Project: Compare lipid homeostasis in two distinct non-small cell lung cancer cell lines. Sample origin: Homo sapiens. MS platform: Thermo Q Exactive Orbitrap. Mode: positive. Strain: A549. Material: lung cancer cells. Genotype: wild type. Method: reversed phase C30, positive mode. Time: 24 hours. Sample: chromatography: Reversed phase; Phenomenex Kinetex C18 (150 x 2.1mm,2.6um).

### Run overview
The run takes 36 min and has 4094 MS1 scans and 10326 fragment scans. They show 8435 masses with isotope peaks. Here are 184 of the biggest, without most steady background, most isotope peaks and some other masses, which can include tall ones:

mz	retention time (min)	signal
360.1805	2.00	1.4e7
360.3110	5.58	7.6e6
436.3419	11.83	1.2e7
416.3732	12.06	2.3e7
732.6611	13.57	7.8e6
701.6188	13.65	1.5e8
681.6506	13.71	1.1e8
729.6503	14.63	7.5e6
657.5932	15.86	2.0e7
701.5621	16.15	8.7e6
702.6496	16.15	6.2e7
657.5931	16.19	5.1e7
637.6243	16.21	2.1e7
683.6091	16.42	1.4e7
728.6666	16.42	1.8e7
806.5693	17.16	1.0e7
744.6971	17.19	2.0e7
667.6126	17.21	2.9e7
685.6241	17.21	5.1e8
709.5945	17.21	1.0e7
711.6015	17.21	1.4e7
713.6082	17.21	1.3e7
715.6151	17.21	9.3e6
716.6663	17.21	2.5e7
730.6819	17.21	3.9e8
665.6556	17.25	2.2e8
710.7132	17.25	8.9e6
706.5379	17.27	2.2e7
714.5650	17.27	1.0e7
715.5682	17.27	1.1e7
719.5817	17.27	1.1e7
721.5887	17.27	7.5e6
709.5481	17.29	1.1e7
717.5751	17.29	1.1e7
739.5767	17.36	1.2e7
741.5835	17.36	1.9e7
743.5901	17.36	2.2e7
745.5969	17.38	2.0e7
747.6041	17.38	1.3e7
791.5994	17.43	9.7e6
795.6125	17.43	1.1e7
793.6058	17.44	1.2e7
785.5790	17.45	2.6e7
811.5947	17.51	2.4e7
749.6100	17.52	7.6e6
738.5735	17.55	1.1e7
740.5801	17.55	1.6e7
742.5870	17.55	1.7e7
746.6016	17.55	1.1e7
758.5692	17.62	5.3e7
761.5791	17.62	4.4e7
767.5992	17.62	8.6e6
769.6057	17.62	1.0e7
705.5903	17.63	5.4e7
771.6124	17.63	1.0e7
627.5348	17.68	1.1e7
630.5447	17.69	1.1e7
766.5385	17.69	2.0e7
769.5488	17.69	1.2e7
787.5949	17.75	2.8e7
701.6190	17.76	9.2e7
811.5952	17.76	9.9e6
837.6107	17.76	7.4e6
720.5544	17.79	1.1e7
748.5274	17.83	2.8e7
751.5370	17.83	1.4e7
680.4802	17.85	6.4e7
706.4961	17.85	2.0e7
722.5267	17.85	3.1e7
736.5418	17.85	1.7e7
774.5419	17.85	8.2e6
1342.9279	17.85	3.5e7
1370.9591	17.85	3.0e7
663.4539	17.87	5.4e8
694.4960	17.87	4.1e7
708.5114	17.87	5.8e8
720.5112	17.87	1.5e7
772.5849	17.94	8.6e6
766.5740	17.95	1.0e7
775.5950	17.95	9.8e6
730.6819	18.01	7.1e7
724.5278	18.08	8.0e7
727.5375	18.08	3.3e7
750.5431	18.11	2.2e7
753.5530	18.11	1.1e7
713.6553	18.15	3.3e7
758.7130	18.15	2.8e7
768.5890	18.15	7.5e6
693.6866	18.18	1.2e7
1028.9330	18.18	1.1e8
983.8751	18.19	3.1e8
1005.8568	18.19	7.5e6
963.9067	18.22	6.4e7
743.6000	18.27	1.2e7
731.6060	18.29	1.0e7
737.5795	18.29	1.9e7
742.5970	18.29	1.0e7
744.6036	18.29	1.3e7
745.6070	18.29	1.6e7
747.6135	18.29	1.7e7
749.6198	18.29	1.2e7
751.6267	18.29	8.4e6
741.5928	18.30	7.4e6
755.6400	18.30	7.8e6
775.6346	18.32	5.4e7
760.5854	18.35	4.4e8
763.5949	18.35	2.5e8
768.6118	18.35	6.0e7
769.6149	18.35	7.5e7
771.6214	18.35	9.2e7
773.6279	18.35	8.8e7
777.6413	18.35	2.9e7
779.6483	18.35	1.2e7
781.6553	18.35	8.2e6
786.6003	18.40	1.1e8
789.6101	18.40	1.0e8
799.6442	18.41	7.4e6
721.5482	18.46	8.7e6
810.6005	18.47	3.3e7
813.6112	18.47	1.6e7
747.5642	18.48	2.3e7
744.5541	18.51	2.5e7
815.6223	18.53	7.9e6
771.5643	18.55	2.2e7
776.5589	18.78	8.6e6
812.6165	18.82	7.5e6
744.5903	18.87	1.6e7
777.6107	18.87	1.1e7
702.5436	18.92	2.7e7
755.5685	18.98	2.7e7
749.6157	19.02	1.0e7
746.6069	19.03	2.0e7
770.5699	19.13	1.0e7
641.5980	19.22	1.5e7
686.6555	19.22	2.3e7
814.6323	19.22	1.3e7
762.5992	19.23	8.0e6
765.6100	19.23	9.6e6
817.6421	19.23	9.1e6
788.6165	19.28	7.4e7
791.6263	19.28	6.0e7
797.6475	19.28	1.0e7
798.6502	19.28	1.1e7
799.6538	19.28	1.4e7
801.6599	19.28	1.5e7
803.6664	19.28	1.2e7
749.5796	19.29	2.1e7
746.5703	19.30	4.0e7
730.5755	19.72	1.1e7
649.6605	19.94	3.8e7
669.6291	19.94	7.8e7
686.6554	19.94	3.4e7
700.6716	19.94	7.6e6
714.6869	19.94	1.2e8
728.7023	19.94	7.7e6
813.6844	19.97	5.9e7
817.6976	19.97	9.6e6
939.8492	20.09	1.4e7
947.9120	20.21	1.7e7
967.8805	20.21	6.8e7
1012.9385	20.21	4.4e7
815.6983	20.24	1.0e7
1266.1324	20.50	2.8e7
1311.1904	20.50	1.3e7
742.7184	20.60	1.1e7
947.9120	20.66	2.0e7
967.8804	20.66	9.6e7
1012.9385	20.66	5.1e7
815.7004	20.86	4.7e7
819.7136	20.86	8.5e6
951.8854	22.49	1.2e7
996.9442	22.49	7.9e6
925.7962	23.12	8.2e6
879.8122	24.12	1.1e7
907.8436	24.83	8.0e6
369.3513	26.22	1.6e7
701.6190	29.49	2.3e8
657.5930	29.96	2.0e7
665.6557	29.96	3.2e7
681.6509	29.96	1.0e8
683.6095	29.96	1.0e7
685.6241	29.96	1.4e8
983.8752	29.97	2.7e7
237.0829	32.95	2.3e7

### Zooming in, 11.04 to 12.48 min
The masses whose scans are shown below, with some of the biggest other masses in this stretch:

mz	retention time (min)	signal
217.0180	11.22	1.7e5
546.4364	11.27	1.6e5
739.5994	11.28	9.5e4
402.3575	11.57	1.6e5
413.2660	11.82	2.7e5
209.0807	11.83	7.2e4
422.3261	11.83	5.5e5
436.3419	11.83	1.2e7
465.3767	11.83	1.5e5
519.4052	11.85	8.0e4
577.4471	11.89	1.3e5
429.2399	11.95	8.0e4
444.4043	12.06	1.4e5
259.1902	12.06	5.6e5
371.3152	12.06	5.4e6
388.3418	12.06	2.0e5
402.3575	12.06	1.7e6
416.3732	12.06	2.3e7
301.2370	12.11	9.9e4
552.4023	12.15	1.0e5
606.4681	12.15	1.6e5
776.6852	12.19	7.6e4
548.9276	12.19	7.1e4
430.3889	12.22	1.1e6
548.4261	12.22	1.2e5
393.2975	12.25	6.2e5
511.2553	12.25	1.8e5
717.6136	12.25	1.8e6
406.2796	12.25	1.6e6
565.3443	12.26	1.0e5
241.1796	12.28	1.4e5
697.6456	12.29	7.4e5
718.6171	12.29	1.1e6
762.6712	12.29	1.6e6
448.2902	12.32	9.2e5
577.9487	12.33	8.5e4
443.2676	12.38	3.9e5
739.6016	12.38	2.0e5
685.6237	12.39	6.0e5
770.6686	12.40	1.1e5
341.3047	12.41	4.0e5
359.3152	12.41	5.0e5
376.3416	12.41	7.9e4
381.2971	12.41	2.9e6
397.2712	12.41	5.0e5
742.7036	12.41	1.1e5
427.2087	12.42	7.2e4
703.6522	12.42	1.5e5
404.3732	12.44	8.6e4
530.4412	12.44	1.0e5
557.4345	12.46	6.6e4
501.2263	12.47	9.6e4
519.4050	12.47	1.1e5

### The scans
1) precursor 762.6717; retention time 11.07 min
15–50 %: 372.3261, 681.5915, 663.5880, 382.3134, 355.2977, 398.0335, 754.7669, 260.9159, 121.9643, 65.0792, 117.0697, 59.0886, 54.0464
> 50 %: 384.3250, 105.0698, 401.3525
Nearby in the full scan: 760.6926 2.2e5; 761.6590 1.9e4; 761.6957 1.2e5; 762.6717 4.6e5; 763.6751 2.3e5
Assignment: Low-mass fragments fit 117.0697 C9H9+, 105.0698 C8H9+. No confident formula. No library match.

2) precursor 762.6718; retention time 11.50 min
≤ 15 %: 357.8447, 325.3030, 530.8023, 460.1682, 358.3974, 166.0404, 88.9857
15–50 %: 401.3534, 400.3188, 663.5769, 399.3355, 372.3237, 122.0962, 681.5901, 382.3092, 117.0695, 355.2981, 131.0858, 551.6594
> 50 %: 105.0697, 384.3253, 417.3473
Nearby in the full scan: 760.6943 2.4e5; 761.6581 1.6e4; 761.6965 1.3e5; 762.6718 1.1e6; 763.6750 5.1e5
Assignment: Low-mass fragments fit 131.0858 C10H11+, 122.0962 C8H12N+, 117.0695 C9H9+, 105.0697 C8H9+. No confident formula. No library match.

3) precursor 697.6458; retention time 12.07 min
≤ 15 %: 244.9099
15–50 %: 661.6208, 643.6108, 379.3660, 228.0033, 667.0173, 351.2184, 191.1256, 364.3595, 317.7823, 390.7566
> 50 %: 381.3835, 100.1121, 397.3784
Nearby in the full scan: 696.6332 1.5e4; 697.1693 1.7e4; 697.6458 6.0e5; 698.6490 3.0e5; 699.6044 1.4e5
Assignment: Ion C42H85N2O5+, likely [M+H]+ of C42H84N2O5; structure open. Confidence 0.78. Likely class: Fatty Acyls.
Assigned peaks: 661.6208 = C42H81N2O3+ (loss of 2 H2O); 643.6108 = C42H79N2O2+ (loss of 3 H2O); 397.3784 = C24H49N2O2+; 381.3835 = C24H49N2O+; 379.3660 = C24H47N2O+; 100.1121 = C6H14N+
Structure candidates for C42H84N2O5 [M+H]+, most likely first: 0.16 CCCCCCC(O)CCCCCCCCCCC(=O)NCCCCCCNC(=O)CCCCCCCCCCC(O)CCCCCCO (in silico); 0.84 something else

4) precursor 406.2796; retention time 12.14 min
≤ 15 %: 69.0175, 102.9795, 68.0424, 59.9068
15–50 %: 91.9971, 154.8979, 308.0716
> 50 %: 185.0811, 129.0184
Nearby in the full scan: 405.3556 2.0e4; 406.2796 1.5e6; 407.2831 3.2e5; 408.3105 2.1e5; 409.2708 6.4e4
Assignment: The ion is C20H40NO7+. Confidence 0.98. Likely class: Carboxylic acids and derivatives. A better scan would help confirm this.
Assigned peaks: 185.0811 = C9H13O4+; 129.0184 = C5H5O4+

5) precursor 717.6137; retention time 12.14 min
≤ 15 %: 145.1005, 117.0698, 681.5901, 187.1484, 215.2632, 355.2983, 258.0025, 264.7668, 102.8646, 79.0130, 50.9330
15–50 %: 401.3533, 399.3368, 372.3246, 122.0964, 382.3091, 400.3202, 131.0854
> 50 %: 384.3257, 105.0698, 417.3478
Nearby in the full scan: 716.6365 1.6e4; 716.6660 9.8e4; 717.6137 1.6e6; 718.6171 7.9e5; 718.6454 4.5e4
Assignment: Neutral losses: 2 H2O to 681.5901. Low-mass fragments fit 145.1005 C11H13+, 131.0854 C10H11+, 122.0964 C8H12N+, 117.0698 C9H9+, 105.0698 C8H9+. Candidate ion formulas, none certain: C44H81N2O5+, score 0.26. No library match.

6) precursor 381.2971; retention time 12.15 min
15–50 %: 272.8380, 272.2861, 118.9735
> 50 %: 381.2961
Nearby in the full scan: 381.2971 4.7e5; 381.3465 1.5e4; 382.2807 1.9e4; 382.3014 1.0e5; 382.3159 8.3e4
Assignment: The ion is C21H42NaO4+. Another ion of the same compound would help confirm this.

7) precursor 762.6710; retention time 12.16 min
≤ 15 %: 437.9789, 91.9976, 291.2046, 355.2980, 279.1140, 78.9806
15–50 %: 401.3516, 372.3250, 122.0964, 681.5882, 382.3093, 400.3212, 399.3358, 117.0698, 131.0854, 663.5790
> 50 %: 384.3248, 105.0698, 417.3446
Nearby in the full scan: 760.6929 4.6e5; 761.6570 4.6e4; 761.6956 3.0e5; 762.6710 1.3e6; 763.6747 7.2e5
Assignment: Low-mass fragments fit 131.0854 C10H11+, 122.0964 C8H12N+, 117.0698 C9H9+, 105.0698 C8H9+. No confident formula. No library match.

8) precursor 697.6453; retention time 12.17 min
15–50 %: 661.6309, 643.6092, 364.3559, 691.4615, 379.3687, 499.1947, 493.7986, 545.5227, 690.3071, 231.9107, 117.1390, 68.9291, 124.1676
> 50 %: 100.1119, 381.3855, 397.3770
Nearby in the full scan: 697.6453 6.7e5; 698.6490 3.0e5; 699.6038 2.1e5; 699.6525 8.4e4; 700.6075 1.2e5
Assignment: Ion C42H85N2O5+, likely [M+H]+ of C42H84N2O5; structure open. Confidence 0.78. Likely class: Fatty Acyls.
Assigned peaks: 545.5227 = C32H69N2O4+; 397.3770 = C24H49N2O2+; 381.3855 = C24H49N2O+; 379.3687 = C24H47N2O+; 364.3559 = C24H46NO+; 117.1390 = C6H17N2+; 100.1119 = C6H14N+
Structure candidates for C42H84N2O5 [M+H]+, most likely first: 0.16 CCCCCCC(O)CCCCCCCCCCC(=O)NCCCCCCNC(=O)CCCCCCCCCCC(O)CCCCCCO (in silico); 0.84 something else

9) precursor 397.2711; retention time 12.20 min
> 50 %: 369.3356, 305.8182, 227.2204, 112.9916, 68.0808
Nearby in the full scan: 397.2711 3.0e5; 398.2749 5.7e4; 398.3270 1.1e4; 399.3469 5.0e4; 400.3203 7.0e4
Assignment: Appears at about the same time as scan 6, and together they fit one molecule, C21H42O4, as [M+Na]+ there and [M+K]+ here. So this ion is probably C21H42KO4+.

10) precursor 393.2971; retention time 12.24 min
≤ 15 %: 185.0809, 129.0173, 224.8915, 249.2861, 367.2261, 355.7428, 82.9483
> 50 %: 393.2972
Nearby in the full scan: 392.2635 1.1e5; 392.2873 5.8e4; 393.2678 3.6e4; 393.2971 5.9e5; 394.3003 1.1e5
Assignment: The ion is C22H42NaO4+. Another ion of the same compound would help confirm this.

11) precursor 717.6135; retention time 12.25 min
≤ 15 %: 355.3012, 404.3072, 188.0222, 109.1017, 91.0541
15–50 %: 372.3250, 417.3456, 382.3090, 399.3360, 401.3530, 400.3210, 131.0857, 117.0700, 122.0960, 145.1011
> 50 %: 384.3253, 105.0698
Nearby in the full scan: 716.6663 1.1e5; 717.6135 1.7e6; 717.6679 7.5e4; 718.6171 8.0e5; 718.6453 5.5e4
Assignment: Low-mass fragments fit 145.1011 C11H13+, 131.0857 C10H11+, 122.0960 C8H12N+, 117.0700 C9H9+, 109.1017 C8H13+, 105.0698 C8H9+, 91.0541 C7H7+. Candidate ion formulas, none certain: C44H81N2O5+, score 0.39. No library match.

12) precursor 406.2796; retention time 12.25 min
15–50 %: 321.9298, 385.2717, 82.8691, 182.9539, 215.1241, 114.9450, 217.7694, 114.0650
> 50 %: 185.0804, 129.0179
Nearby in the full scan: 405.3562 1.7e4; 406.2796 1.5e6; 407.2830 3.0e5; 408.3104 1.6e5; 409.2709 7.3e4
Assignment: Ion C20H40NO7+, likely [M+NH4]+ of C20H36O7; structure open. Confidence 0.93. Likely class: Carboxylic acids and derivatives. A better scan would help confirm this.
Assigned peaks: 185.0804 = C9H13O4+; 129.0179 = C5H5O4+
Structure candidates for C20H36O7 [M+NH4]+, most likely first: 0.25 CCCCCCOC(=O)C(O)(CC(=O)OCCCC)CC(=O)OCCCC; 0.13 CCCCCCOC(=O)CC(O)(CC(=O)OCCCC)C(=O)OCCCC (in silico); 0.03 tributyl 2-ethoxypropane-1,2,3-tricarboxylate, CCCCOC(=O)CC(CC(=O)OCCCC)(OCC)C(=O)OCCCC; 0.59 something else

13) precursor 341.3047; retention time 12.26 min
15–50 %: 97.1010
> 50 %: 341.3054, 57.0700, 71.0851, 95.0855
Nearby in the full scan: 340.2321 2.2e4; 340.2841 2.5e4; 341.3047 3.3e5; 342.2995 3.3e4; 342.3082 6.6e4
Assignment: The ion is C21H41O3+. Confidence 1.00.
Assigned peaks: 341.3054 = C21H41O3+ precursor; 97.1010 = C7H13+; 95.0855 = C7H11+; 71.0851 = C5H11+; 57.0700 = C4H9+

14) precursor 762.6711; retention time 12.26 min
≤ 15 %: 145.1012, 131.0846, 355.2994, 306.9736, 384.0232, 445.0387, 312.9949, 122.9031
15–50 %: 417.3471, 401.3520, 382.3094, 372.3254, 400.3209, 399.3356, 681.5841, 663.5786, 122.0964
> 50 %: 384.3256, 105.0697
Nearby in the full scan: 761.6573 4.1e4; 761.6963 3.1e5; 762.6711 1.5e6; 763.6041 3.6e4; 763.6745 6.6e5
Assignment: Low-mass fragments fit 145.1012 C11H13+, 131.0846 C10H11+, 122.0964 C8H12N+, 105.0697 C8H9+. No confident formula. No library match.

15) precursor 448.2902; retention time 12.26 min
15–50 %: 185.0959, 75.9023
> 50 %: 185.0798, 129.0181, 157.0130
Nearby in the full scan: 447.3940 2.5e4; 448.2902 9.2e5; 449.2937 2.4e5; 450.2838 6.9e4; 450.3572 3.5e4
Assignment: Best ion formula, uncertain: C22H42NO8+. A better scan would help confirm this. Confidence 0.80.
Assigned peaks: 185.0959 = C13H13O+; 185.0798 = C9H13O4+; 157.0130 = C6H5O5+; 129.0181 = C5H5O4+
Structure candidates for C22H38O8 [M+NH4]+, most likely first: 0.09 2-(2-acetyloxy-2-oxoethyl)-2-tetradecoxybutanedioic acid, CCCCCCCCCCCCCCOC(CC(=O)O)(CC(=O)OC(C)=O)C(=O)O; 0.05 2-(2-hexadecanoyloxy-2-oxoethyl)-2-hydroxybutanedioic acid, CCCCCCCCCCCCCCCC(=O)OC(=O)CC(O)(CC(=O)O)C(=O)O; 0.03 2-hexadecanoyloxypropane-1,2,3-tricarboxylic acid, CCCCCCCCCCCCCCCC(=O)OC(CC(=O)O)(CC(=O)O)C(=O)O; 0.83 something else

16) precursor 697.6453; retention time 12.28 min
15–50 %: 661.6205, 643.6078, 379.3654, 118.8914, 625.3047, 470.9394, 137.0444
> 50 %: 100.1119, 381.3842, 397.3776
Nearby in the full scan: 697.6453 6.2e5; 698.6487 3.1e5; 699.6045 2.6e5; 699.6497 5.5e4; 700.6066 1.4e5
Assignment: Ion C42H85N2O5+, likely [M+H]+ of C42H84N2O5; structure open. Confidence 0.79. Likely class: Fatty Acyls.
Assigned peaks: 661.6205 = C42H81N2O3+ (loss of 2 H2O); 397.3776 = C24H49N2O2+; 381.3842 = C24H49N2O+; 137.0444 = C4H9O5+; 100.1119 = C6H14N+
Structure candidates for C42H84N2O5 [M+H]+, most likely first: 0.16 CCCCCCC(O)CCCCCCCCCCC(=O)NCCCCCCNC(=O)CCCCCCCCCCC(O)CCCCCCO (in silico); 0.84 something else

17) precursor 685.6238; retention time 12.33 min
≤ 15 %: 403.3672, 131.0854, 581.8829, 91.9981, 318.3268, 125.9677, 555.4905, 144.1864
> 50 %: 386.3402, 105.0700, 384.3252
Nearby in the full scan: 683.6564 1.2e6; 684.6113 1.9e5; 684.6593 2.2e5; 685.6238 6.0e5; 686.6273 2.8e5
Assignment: Ion C44H81N2O3+, likely [M+NH4]+ of C44H77NO3; structure open. A better scan would help confirm this. Confidence 0.71.
Assigned peaks: 555.4905 = C36H63N2O2+; 403.3672 = C26H47N2O+; 386.3402 = C26H44NO+; 384.3252 = C26H42NO+; 131.0854 = C10H11+; 105.0700 = C8H9+

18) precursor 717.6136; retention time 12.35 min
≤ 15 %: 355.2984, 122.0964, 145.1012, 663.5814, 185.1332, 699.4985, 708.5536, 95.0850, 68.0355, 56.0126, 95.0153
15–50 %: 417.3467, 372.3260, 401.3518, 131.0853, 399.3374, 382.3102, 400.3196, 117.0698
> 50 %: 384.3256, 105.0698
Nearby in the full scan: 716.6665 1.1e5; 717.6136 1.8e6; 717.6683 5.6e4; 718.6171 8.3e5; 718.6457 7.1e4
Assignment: Neutral losses: 3 H2O to 663.5814. Low-mass fragments fit 145.1012 C11H13+, 131.0853 C10H11+, 122.0964 C8H12N+, 117.0698 C9H9+, 105.0698 C8H9+, 95.0850 C7H11+, 56.0126 C2H2NO+. Candidate ion formulas, none certain: C44H81N2O5+, score 0.26. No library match.

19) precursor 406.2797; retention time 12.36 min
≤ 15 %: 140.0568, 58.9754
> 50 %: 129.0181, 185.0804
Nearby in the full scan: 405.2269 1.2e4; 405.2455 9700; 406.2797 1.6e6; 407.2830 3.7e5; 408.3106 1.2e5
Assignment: Ion C20H40NO7+, likely [M+NH4]+ of C20H36O7; structure open. Confidence 0.93. Likely class: Carboxylic acids and derivatives. A better scan would help confirm this.
Assigned peaks: 185.0804 = C9H13O4+; 129.0181 = C5H5O4+
Structure candidates for C20H36O7 [M+NH4]+, most likely first: 0.25 CCCCCCOC(=O)C(O)(CC(=O)OCCCC)CC(=O)OCCCC; 0.13 CCCCCCOC(=O)CC(O)(CC(=O)OCCCC)C(=O)OCCCC (in silico); 0.03 tributyl 2-ethoxypropane-1,2,3-tricarboxylate, CCCCOC(=O)CC(CC(=O)OCCCC)(OCC)C(=O)OCCCC; 0.59 something else

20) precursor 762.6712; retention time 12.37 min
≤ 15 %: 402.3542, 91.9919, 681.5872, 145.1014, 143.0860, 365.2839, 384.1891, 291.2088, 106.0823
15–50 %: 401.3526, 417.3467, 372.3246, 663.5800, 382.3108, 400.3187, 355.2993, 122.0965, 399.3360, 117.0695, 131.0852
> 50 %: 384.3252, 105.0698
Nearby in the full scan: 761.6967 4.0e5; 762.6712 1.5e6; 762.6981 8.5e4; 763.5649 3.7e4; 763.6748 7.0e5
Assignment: Low-mass fragments fit 145.1014 C11H13+, 143.0860 C11H11+, 131.0852 C10H11+, 122.0965 C8H12N+, 117.0695 C9H9+, 105.0698 C8H9+. No confident formula. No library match.

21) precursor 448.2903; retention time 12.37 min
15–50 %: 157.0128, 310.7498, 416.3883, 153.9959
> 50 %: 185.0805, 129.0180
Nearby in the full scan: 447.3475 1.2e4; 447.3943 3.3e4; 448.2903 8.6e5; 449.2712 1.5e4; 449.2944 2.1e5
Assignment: Best ion formula, uncertain: C22H42NO8+. A better scan would help confirm this. Confidence 0.85.
Assigned peaks: 185.0805 = C9H13O4+; 157.0128 = C6H5O5+; 129.0180 = C5H5O4+
Structure candidates for C22H38O8 [M+NH4]+, most likely first: 0.10 2-(2-hexadecanoyloxy-2-oxoethyl)-2-hydroxybutanedioic acid, CCCCCCCCCCCCCCCC(=O)OC(=O)CC(O)(CC(=O)O)C(=O)O; 0.04 2-hexadecanoyloxypropane-1,2,3-tricarboxylic acid, CCCCCCCCCCCCCCCC(=O)OC(CC(=O)O)(CC(=O)O)C(=O)O; 0.03 2-(2-acetyloxy-2-oxoethyl)-2-tetradecoxybutanedioic acid, CCCCCCCCCCCCCCOC(CC(=O)O)(CC(=O)OC(C)=O)C(=O)O; 0.83 something else

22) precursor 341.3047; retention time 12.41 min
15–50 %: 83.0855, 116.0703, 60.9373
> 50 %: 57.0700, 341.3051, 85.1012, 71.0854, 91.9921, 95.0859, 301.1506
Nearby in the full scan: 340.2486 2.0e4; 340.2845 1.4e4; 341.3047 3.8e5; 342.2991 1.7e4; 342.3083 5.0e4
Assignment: The ion is C21H41O3+. Confidence 0.99.
Assigned peaks: 341.3051 = C21H41O3+ precursor; 95.0859 = C7H11+; 85.1012 = C6H13+; 83.0855 = C6H11+; 71.0854 = C5H11+; 57.0700 = C4H9+

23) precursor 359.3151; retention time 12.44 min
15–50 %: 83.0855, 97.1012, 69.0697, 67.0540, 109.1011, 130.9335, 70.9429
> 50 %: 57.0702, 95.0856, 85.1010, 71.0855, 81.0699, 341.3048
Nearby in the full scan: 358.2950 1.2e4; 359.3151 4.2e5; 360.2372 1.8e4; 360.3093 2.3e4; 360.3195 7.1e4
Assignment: This mass peaks at the same time as that of scan 6, and the two masses fit one molecule, C21H42O4, as [M+Na]+ there and [M+H]+ here. [M+H]+ of MG 18:0, C21H42O4; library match, given at the level the spectrum supports. Belongs to monoacylglycerol.
Assigned peaks: 341.3048 = C21H41O3+ (loss of H2O); 109.1011 = C8H13+; 97.1012 = C7H13+; 95.0856 = C7H11+; 85.1010 = C6H13+; 83.0855 = C6H11+; 81.0699 = C6H9+; 71.0855 = C5H11+; 69.0697 = C5H9+; 67.0540 = C5H7+; 57.0702 = C4H9+

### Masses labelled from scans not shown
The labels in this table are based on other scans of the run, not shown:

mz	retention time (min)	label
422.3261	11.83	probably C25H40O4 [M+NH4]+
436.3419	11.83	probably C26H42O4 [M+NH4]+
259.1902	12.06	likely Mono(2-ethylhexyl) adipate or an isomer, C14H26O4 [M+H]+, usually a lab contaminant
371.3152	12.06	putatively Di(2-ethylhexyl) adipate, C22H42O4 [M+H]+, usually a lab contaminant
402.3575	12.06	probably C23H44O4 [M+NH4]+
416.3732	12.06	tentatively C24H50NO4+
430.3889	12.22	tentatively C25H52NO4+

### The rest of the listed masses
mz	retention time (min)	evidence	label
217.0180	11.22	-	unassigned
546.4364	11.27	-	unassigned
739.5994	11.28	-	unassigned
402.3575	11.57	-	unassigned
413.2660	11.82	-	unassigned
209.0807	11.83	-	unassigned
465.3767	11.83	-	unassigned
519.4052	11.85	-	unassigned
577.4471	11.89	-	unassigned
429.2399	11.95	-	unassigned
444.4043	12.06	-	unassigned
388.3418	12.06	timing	probably [M+NH4]+ of the molecule that gives 371.3152 (putatively Di(2-ethylhexyl) adipate), usually a lab contaminant
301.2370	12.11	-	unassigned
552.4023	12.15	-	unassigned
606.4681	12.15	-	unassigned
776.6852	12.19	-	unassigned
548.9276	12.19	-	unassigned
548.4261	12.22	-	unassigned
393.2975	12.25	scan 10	probably C22H42NaO4+
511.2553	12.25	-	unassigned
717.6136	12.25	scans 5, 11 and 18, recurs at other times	unassigned (perhaps background, or a peak's tail)
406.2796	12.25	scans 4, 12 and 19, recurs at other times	probably C20H36O7 [M+NH4]+ (perhaps background, or a peak's tail)
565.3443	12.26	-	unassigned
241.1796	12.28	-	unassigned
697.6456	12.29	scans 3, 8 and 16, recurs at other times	probably C42H84N2O5 [M+H]+ (perhaps background, or a peak's tail)
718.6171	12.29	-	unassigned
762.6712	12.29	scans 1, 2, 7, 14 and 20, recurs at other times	unassigned (perhaps background, or a peak's tail)
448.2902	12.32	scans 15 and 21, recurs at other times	tentatively C22H42NO8+ (perhaps background, or a peak's tail)
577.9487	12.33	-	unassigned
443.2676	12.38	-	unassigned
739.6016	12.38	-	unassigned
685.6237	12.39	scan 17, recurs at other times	probably C44H77NO3 [M+NH4]+ (perhaps background, or a peak's tail)
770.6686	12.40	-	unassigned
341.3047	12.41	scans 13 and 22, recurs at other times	C21H41O3+ (perhaps background, or a peak's tail)
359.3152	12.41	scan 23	putatively MG 18:0, C21H42O4 [M+H]+
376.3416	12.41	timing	probably [M+NH4]+ of the molecule that gives 359.3152 (putatively MG 18:0)
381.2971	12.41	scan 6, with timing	probably [M+Na]+ of the molecule that gives 359.3152 (putatively MG 18:0)
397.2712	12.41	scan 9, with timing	probably [M+K]+ of the molecule that gives 359.3152 (putatively MG 18:0)
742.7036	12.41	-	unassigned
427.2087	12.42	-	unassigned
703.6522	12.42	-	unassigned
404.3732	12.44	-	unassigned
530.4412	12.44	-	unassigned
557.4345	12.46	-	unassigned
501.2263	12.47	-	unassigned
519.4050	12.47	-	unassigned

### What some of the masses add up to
- At 12.06 min, 2 masses probably come from one molecule, putatively Di(2-ethylhexyl) adipate (C22H42O4), usually a lab contaminant: 371.3152 [M+H]+ and 388.3418 [M+NH4]+.
- At 12.41 min, 4 masses probably come from one molecule, putatively MG 18:0 (C21H42O4): 359.3152 [M+H]+, 381.2971 [M+Na]+, 376.3416 [M+NH4]+ and 397.2712 [M+K]+.